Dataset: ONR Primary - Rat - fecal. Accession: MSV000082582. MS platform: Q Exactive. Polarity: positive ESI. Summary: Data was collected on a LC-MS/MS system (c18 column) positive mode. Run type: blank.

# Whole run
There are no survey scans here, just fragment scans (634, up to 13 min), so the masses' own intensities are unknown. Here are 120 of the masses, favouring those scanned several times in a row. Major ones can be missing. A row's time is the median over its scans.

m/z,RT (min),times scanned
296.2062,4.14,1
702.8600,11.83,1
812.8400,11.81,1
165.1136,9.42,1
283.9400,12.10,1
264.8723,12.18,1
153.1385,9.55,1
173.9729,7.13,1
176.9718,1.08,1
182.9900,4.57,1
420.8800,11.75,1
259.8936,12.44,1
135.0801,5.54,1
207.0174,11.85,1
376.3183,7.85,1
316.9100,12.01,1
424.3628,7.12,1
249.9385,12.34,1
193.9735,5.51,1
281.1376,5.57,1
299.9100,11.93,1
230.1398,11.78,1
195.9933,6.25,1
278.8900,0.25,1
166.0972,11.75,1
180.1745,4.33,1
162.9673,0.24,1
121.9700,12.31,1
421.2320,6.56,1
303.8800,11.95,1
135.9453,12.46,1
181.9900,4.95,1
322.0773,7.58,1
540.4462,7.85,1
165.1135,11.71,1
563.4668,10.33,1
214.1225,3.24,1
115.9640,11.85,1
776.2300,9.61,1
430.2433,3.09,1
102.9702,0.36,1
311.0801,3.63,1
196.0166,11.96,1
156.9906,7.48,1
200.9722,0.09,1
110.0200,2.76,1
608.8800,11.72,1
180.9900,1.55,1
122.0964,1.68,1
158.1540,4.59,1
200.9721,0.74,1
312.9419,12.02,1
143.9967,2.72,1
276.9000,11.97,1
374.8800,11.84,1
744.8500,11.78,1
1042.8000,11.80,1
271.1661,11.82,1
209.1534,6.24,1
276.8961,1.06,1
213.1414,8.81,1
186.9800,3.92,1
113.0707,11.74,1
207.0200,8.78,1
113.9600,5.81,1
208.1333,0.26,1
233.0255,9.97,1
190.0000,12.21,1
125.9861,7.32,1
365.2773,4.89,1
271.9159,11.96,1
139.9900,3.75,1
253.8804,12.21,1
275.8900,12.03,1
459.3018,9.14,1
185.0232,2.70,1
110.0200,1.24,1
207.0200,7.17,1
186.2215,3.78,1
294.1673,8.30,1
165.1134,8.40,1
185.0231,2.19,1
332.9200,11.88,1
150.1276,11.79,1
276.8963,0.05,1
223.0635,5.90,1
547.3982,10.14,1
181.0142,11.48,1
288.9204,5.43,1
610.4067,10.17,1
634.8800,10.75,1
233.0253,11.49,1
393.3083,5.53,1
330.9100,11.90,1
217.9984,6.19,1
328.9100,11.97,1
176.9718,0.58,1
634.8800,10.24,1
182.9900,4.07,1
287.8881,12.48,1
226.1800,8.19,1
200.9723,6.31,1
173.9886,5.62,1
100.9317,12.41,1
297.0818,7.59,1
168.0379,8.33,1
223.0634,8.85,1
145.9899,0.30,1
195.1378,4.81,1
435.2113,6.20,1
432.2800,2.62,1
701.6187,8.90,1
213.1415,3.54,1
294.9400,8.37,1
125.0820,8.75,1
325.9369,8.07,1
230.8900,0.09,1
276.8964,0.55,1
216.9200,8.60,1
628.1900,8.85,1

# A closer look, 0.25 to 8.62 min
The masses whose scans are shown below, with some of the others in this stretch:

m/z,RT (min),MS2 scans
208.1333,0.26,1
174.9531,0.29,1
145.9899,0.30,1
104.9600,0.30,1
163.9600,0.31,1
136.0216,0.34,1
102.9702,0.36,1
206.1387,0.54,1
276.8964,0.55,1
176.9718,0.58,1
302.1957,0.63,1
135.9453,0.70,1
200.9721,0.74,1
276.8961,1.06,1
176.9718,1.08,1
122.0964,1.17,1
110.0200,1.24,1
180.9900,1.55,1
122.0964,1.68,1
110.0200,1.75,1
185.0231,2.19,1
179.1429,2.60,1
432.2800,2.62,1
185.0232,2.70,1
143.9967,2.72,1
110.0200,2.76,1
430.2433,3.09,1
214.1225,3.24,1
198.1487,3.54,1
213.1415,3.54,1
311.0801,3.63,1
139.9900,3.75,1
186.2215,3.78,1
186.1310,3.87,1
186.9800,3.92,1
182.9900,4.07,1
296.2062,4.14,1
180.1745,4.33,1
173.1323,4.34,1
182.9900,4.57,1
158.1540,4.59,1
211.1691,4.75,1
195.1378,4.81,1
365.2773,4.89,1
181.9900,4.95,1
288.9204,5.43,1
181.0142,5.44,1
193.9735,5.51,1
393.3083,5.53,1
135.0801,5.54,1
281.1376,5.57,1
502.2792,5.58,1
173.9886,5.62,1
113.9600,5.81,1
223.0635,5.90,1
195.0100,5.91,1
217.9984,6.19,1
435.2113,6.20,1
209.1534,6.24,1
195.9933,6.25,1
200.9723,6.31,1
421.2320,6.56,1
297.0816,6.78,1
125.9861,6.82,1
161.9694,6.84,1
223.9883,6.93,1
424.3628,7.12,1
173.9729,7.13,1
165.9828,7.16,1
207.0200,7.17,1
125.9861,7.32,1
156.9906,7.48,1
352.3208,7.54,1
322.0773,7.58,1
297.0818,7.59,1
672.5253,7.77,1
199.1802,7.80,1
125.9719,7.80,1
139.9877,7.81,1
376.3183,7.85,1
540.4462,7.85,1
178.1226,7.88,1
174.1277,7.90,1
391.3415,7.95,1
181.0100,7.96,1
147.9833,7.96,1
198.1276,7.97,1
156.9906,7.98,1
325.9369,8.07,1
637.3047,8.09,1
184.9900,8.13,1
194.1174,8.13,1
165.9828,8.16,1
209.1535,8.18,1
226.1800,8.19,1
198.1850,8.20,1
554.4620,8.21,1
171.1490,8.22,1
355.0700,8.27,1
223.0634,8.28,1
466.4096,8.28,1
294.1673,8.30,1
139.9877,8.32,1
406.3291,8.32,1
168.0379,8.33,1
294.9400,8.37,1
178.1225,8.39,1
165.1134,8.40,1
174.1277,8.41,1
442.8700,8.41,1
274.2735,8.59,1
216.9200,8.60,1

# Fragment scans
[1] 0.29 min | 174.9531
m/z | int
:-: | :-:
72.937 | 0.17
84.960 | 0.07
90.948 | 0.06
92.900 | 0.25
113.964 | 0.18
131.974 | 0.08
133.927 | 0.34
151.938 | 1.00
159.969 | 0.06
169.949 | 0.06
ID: Likely inorganic or metal-containing ion. (p = 0.80)

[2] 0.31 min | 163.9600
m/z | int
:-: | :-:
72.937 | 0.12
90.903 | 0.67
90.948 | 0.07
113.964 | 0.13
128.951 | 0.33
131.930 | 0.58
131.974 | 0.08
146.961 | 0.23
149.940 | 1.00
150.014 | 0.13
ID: Likely inorganic or metal-containing ion. (p = 0.65)

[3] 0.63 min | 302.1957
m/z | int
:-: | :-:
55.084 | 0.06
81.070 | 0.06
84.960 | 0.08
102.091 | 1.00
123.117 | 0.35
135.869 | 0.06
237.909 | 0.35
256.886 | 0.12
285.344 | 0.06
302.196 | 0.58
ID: Unassigned.

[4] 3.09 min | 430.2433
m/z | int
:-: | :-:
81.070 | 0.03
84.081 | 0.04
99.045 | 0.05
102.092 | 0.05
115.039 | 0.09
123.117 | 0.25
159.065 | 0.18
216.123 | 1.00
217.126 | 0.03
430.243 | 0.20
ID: Likely COC(=O)CCC(=O)OCCN1C(C)(C)CC(OC(=O)CCC(=O)OC)CC1(C)C (C21H35NO8, [M+H]+). (p = 0.78). Likely class: Carboxylic acids and derivatives.
Assigned peaks:
  430.243 C21H36NO8+ (precursor)
  216.123 C10H18NO4+
  159.065 C7H11O4+
  123.117 C9H15+
  115.039 C5H7O3+
  102.092 C5H12NO+
  99.045 C5H7O2+
  84.081 C5H10N+ tetrahydropyridinium (piperidine type)
Candidates for C21H35NO8 [M+H]+, with the chance of each:
  COC(=O)CCC(=O)OCCN1C(C)(C)CC(OC(=O)CCC(=O)OC)CC1(C)C, p=0.78
  none of these, p=0.22

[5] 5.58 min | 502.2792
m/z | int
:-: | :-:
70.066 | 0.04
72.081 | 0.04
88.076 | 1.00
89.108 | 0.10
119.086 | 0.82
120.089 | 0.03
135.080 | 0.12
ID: Unassigned.

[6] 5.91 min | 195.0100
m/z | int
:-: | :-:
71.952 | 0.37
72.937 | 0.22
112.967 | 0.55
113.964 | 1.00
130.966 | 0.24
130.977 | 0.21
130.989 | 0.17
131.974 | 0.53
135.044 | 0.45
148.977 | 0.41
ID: Likely inorganic or metal-containing ion. (p = 0.80)

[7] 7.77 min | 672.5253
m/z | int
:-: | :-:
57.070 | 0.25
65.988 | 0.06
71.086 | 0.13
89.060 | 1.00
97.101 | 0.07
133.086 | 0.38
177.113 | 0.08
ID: Tentatively CCCCCCCCCCCCCCOCCOCCOCCOCCOCCOCCOCCOCCOCCOCCO or a related isomer (C34H70O11, [M+NH4]+). (p = 0.59). Likely class: Organooxygen compounds.
Assigned peaks:
  177.113 C8H17O4+
  133.086 C6H13O3+
  97.101 C7H13+
  89.060 C4H9O2+
  71.086 C5H11+
  57.070 C4H9+

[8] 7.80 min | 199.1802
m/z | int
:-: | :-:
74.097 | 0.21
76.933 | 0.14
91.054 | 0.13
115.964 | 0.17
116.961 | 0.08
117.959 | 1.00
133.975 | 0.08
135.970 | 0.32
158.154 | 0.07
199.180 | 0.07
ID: Tentative composition C11H23N2O+. Much of the strong signal is not assigned to this ion.

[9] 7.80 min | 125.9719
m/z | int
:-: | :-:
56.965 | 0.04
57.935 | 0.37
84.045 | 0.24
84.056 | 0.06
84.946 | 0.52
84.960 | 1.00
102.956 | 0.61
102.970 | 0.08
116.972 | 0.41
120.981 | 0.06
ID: Likely inorganic or metal-containing ion. (p = 0.80)

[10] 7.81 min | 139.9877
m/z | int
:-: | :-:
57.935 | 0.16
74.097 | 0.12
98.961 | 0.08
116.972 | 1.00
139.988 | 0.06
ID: Likely inorganic or metal-containing ion. A better scan would help confirm this. (p = 0.78)

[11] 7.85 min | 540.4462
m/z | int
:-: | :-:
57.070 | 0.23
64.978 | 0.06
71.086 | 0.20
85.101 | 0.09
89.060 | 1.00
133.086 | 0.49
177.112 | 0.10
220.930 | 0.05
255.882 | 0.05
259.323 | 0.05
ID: Tentatively CCCCCCCCCCCCCCOCCOCCOCCOCCOCCOCCOCCO or a related isomer (C28H58O8, [M+NH4]+). (p = 0.61). Likely class: Organooxygen compounds.
Assigned peaks:
  85.101 C6H13+
  71.086 C5H11+
  57.070 C4H9+

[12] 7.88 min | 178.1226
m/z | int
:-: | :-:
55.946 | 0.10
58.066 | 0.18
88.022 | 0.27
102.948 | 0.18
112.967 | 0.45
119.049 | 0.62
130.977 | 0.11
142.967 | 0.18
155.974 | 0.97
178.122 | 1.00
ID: Tentative composition C11H16NO+. Much of the strong signal is not assigned to this ion.

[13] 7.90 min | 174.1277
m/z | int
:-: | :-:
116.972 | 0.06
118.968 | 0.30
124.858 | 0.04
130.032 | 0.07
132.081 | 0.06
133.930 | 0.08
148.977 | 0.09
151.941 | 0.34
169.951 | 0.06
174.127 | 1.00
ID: Likely inorganic or metal-containing ion. (p = 0.80)

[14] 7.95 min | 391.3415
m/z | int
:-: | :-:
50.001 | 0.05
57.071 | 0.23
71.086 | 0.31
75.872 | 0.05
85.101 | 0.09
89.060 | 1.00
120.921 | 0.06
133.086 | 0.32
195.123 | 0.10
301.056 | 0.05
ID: Tentatively 2-[2-[2-(2-tetradecoxyethoxy)ethoxy]ethoxy]ethanol, CCCCCCCCCCCCCCOCCOCCOCCOCCO or a related isomer (C22H46O5, [M+H]+). (p = 0.64). Likely class: Organooxygen compounds.
Assigned peaks:
  195.123 C8H19O5+
  85.101 C6H13+
  71.086 C5H11+
  57.071 C4H9+

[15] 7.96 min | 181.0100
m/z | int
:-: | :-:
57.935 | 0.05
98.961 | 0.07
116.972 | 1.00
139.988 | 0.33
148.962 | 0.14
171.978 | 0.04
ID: Likely inorganic or metal-containing ion. (p = 0.80)

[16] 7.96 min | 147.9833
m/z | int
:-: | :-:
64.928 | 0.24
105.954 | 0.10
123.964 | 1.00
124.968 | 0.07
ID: Likely inorganic or metal-containing ion. (p = 0.80)

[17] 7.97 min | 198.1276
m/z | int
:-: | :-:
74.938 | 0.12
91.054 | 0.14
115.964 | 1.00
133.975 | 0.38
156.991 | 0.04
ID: The ion is C14H16N+. Much of the strong signal is not assigned to this ion.

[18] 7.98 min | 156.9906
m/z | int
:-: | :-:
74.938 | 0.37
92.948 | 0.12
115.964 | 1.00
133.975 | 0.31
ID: Likely inorganic or metal-containing ion. (p = 0.80)

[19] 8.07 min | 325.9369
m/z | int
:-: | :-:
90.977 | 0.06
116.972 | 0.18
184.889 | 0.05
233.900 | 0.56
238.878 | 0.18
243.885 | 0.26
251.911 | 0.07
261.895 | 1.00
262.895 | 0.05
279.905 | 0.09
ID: Likely inorganic or metal-containing ion. (p = 0.80)

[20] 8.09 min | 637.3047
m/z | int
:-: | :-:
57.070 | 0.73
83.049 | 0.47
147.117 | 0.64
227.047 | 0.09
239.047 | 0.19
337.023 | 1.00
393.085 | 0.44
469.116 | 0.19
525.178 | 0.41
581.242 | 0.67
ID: Tentative composition C33H51O8P2+. (p = 0.66).
Assigned peaks:
  581.242 C29H43O8P2+ (loss of C4H8)
  525.178 C25H35O8P2+
  469.116 C21H27O8P2+
  393.085 C15H23O8P2+
  337.023 C11H15O8P2+
  239.047 C11H12O4P+
  227.047 C10H12O4P+
  147.117 C11H15+
  83.049 C5H7O+
  57.070 C4H9+
Candidates for C33H50O8P2 [M+H]+, with the chance of each:
  CC(C)(C)c1ccc(OP2(=O)OCC3(CO2)COP(=O)(Oc2ccc(C(C)(C)C)cc2C(C)(C)C)OC3)c(C(C)(C)C)c1, p=0.49
  none of these, p=0.51

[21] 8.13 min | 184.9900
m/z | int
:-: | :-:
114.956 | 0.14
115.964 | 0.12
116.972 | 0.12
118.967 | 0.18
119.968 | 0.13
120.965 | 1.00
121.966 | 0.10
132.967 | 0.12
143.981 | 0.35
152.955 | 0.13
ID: Likely inorganic or metal-containing ion. (p = 0.80)

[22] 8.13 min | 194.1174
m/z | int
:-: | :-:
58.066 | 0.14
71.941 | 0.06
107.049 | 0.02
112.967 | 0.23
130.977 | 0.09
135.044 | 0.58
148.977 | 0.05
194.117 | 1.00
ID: Ion C11H16NO2+, likely [M]+ of C11H16NO2; structure open. (p = 0.73).
Assigned peaks:
  194.117 C11H16NO2+ (precursor)
  135.044 C8H7O2+ (loss of C3H9N)
  58.066 C3H8N+
Candidates for C11H16NO2 [M]+, with the chance of each:
  (4-carboxyphenyl)methyl-trimethylazanium, C[N+](C)(C)Cc1ccc(C(=O)O)cc1, p=0.53
  none of these, p=0.47

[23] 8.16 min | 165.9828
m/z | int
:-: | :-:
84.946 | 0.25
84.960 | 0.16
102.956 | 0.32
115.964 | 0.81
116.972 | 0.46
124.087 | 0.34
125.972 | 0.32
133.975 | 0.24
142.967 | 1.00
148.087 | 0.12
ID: Likely inorganic or metal-containing ion. (p = 0.80)

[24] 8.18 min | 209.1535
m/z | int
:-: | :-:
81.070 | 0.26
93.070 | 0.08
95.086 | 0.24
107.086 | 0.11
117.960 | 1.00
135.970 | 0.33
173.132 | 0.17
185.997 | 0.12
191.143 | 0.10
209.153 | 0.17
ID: The ion is C13H21O2+. Much of the strong signal is not assigned to this ion.

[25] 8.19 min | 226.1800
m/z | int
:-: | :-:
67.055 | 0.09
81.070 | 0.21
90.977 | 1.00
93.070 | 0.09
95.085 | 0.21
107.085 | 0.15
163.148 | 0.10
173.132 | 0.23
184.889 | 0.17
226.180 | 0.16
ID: The ion is C13H24NO2+. Much of the strong signal is not assigned to this ion.

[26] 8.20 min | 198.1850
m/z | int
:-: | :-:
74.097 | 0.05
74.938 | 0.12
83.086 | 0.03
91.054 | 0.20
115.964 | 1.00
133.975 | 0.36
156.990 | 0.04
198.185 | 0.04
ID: Tentative composition C12H24NO+. A better scan would help confirm this. Much of the strong signal is not assigned to this ion.

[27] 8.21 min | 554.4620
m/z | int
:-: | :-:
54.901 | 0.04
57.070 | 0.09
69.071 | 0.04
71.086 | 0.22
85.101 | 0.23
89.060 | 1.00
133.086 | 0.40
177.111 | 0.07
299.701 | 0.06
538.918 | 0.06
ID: Tentatively CCCCCCCCCCCCCCCOCCOCCOCCOCCOCCOCCOCCO or a related isomer (C29H60O8, [M+NH4]+). (p = 0.62). Likely class: Organooxygen compounds.
Assigned peaks:
  85.101 C6H13+
  71.086 C5H11+
  69.071 C5H9+
  57.070 C4H9+

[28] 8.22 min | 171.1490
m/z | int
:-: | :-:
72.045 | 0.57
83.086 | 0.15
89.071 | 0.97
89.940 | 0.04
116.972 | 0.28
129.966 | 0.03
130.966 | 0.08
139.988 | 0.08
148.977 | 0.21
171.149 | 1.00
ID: [M+H]+ of C9H18N2O; best candidate, uncertain: 3-Cyclohexyl-1,1-dimethylurea, CN(C)C(=O)NC1CCCCC1. (p = 0.58).
Assigned peaks:
  171.149 C9H19N2O+ (precursor)
  89.071 C3H9N2O+ (loss of C6H10)
  83.086 C6H11+ (loss of C3H8N2O)
  72.045 C3H6NO+ (loss of C6H13N)
Candidates for C9H18N2O [M+H]+, with the chance of each:
  3-Cyclohexyl-1,1-dimethylurea, CN(C)C(=O)NC1CCCCC1, p=0.58
  none of these, p=0.42

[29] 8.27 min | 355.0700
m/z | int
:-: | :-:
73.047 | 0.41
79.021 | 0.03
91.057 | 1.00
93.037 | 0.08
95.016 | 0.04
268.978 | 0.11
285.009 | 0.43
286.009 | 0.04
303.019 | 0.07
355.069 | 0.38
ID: Likely siloxane background ion. (p = 0.95)

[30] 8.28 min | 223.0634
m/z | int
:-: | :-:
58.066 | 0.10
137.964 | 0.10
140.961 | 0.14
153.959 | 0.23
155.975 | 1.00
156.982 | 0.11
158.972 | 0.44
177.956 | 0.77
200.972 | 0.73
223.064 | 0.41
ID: Likely inorganic or metal-containing ion. (p = 0.80)

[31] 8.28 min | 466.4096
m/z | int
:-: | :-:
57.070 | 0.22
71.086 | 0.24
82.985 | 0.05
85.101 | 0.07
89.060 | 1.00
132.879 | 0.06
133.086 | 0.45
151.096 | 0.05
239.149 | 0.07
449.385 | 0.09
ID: Tentatively CCCCCCCCCCCCCCCOCCOCCOCCOCCOCCO or a related isomer (C25H52O6, [M+NH4]+). (p = 0.57). Likely class: Organooxygen compounds.
Assigned peaks:
  449.385 C25H53O6+ (loss of NH3)
  239.149 C10H23O6+
  151.096 C6H15O4+
  85.101 C6H13+
  71.086 C5H11+
  57.070 C4H9+

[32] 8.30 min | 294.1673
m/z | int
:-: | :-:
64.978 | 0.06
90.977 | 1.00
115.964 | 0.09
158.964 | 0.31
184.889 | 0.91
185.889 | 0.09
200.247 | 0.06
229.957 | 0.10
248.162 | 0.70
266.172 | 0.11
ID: Tentative composition C14H25NNaO4+. Another ion of the same compound would help confirm this. Much of the strong signal is not assigned to this ion.

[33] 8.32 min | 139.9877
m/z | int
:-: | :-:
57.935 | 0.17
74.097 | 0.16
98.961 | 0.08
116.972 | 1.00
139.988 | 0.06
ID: Likely inorganic or metal-containing ion. A better scan would help confirm this. (p = 0.78)

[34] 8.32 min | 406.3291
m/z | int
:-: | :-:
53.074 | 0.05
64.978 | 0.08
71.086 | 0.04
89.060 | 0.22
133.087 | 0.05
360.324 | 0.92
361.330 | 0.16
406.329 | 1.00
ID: Tentative composition C23H45NNaO3+. A better scan would help confirm this. (p = 0.80).
Assigned peaks:
  406.329 C23H45NNaO3+ (precursor)
  360.324 C22H43NNaO+ (loss of CH2O2)
  71.086 C5H11+
Candidates for C23H45NO3 [M+Na]+, with the chance of each:
  Serinolamide A, CCCCCCCCCCCCCC=CCCC(=O)N(C)C(CO)COC, p=0.29
  none of these, p=0.71

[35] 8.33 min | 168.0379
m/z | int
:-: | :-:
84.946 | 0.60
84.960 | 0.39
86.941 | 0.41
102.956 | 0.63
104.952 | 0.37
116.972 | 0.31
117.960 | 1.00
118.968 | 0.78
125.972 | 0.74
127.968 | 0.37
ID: Likely inorganic or metal-containing ion. (p = 0.80)

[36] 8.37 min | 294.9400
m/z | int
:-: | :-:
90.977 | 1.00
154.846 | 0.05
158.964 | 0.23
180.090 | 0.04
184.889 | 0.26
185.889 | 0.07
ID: Likely salt cluster ion. (p = 0.80)

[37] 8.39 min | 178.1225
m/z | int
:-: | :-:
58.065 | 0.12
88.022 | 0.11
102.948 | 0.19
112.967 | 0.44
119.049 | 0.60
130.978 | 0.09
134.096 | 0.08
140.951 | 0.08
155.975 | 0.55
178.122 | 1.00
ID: Tentative composition C11H16NO+.

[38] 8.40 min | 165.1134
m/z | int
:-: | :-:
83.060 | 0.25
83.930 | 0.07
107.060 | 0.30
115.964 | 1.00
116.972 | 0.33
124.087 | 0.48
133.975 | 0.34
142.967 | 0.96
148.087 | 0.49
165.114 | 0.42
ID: Tentative composition C8H13N4+. Much of the strong signal is not assigned to this ion.

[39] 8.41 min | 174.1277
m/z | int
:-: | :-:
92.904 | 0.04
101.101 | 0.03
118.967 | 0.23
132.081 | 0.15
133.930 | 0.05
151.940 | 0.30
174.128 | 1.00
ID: The ion is C12H16N+. A better scan would help confirm this.

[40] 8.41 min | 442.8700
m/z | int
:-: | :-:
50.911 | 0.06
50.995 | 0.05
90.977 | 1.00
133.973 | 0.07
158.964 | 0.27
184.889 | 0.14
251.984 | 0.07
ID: Likely inorganic or metal-containing ion. (p = 0.80)

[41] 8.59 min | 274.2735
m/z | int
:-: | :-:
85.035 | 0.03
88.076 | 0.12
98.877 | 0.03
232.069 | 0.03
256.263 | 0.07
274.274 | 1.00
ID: Ion C16H36NO2+, likely [M+H]+ of C16H35NO2; structure open. (p = 0.86).
Assigned peaks:
  274.274 C16H36NO2+ (precursor)
  256.263 C16H34NO+ (loss of H2O)
  88.076 C4H10NO+
Candidates, with the chance of each:
  Lauryldiethanolamine, CCCCCCCCCCCCN(CCO)CCO as [M+H]+, p=0.48
  Palmitic acid, CCCCCCCCCCCCCCCC(=O)O as [M+NH4]+, p=0.09
  none of these, p=0.43

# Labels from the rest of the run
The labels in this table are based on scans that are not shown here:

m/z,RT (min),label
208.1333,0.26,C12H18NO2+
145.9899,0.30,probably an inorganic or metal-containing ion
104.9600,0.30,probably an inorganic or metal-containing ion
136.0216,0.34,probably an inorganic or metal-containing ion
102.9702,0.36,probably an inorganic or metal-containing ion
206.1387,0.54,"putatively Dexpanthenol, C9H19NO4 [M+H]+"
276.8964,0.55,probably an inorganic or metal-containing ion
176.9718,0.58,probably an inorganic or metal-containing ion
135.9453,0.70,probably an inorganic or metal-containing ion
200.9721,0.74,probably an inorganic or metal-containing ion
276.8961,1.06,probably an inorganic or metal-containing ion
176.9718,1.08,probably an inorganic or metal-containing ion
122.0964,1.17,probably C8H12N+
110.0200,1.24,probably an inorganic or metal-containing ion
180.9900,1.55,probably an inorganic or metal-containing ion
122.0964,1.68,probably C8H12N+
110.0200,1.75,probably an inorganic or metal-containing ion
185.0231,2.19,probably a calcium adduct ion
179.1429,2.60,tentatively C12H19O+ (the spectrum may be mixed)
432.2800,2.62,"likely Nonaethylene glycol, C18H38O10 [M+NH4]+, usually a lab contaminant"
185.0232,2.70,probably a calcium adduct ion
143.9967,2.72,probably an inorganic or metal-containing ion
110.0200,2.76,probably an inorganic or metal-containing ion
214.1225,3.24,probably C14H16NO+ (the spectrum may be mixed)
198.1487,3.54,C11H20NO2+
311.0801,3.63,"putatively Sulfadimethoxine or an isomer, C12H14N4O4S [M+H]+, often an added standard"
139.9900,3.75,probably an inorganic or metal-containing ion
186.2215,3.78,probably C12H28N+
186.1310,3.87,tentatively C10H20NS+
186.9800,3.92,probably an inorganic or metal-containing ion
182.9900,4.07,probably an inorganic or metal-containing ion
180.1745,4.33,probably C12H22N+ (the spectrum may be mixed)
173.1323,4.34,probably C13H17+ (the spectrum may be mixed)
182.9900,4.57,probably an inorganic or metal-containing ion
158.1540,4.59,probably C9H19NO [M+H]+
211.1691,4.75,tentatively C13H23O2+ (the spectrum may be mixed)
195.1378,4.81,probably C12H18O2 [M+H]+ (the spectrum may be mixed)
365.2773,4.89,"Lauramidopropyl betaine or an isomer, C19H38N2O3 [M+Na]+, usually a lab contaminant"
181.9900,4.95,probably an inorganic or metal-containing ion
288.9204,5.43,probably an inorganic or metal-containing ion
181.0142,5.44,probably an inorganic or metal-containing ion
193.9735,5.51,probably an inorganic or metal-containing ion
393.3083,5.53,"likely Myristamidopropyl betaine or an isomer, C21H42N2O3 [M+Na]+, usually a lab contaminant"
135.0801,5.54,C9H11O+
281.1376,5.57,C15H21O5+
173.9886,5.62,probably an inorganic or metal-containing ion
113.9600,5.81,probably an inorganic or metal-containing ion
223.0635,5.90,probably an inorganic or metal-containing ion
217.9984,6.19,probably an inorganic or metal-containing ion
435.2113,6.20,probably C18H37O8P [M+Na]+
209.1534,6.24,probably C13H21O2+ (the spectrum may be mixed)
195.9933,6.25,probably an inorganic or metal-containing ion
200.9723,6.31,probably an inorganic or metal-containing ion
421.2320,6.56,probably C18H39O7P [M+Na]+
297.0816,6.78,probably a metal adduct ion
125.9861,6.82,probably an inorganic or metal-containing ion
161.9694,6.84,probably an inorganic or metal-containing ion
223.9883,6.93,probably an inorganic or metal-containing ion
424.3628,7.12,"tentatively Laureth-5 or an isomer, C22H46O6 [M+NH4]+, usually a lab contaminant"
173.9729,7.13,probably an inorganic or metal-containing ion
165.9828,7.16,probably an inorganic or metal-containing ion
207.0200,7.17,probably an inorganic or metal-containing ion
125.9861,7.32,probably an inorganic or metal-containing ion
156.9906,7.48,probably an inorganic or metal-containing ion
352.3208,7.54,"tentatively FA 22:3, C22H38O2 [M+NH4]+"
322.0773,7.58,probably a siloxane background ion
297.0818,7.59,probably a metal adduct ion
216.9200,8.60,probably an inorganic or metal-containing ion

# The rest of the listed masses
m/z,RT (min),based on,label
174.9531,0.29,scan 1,probably an inorganic or metal-containing ion
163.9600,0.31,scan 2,probably an inorganic or metal-containing ion
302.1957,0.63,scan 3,unlabelled
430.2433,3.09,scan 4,"likely COC(=O)CCC(=O)OCCN1C(C)(C)CC(OC(=O)CCC(=O)OC)CC1(C)C, C21H35NO8 [M+H]+, usually a lab contaminant"
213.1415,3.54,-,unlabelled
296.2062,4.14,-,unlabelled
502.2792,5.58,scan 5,unlabelled
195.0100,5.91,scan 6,probably an inorganic or metal-containing ion
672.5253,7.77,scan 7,"tentatively CCCCCCCCCCCCCCOCCOCCOCCOCCOCCOCCOCCOCCOCCOCCO or an isomer, C34H70O11 [M+NH4]+, usually a lab contaminant"
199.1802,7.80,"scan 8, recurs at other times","tentatively C11H23N2O+ (the spectrum may be mixed) (perhaps background, or a peak's tail)"
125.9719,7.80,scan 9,probably an inorganic or metal-containing ion
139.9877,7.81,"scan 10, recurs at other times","probably an inorganic or metal-containing ion (perhaps background, or a peak's tail)"
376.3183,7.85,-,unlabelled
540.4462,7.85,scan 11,"tentatively CCCCCCCCCCCCCCOCCOCCOCCOCCOCCOCCOCCO or an isomer, C28H58O8 [M+NH4]+, usually a lab contaminant"
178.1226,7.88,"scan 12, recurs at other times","tentatively C11H16NO+ (the spectrum may be mixed) (perhaps background, or a peak's tail)"
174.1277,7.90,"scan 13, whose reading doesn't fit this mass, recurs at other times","unlabelled (perhaps background, or a peak's tail)"
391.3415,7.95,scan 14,"tentatively 2-[2-[2-(2-tetradecoxyethoxy)ethoxy]ethoxy]ethanol or an isomer, C22H46O5 [M+H]+, usually a lab contaminant"
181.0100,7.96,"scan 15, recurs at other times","probably an inorganic or metal-containing ion (perhaps background, or a peak's tail)"
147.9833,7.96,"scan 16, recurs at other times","probably an inorganic or metal-containing ion (perhaps background, or a peak's tail)"
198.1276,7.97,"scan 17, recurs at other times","probably C14H16N+ (the spectrum may be mixed) (perhaps background, or a peak's tail)"
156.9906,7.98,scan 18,probably an inorganic or metal-containing ion
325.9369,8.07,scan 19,probably an inorganic or metal-containing ion
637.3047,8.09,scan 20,tentatively C33H51O8P2+
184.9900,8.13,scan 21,probably an inorganic or metal-containing ion
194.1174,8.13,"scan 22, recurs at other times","probably C11H16NO2 [M]+ (perhaps background, or a peak's tail)"
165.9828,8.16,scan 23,probably an inorganic or metal-containing ion
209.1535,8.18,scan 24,probably C13H21O2+ (the spectrum may be mixed)
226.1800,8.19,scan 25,probably C13H24NO2+ (the spectrum may be mixed)
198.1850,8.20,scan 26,tentatively C12H24NO+ (the spectrum may be mixed)
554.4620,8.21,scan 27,"tentatively CCCCCCCCCCCCCCCOCCOCCOCCOCCOCCOCCOCCO or an isomer, C29H60O8 [M+NH4]+, usually a lab contaminant"
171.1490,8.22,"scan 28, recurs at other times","tentatively 3-Cyclohexyl-1,1-dimethylurea, C9H18N2O [M+H]+ (perhaps background, or a peak's tail)"
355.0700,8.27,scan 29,probably a siloxane background ion
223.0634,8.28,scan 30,probably an inorganic or metal-containing ion
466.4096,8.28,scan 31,"tentatively CCCCCCCCCCCCCCCOCCOCCOCCOCCOCCO or an isomer, C25H52O6 [M+NH4]+, usually a lab contaminant"
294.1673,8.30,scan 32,tentatively C14H25NNaO4+ (the spectrum may be mixed)
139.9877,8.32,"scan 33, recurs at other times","probably an inorganic or metal-containing ion (perhaps background, or a peak's tail)"
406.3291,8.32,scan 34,tentatively C23H45NNaO3+
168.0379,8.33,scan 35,probably an inorganic or metal-containing ion
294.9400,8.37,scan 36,probably a salt cluster ion
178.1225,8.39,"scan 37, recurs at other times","tentatively C11H16NO+ (perhaps background, or a peak's tail)"
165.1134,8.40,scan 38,tentatively C8H13N4+ (the spectrum may be mixed)
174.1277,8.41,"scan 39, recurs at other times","probably C12H16N+ (perhaps background, or a peak's tail)"
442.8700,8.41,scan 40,probably an inorganic or metal-containing ion
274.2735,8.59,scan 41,probably C16H35NO2 [M+H]+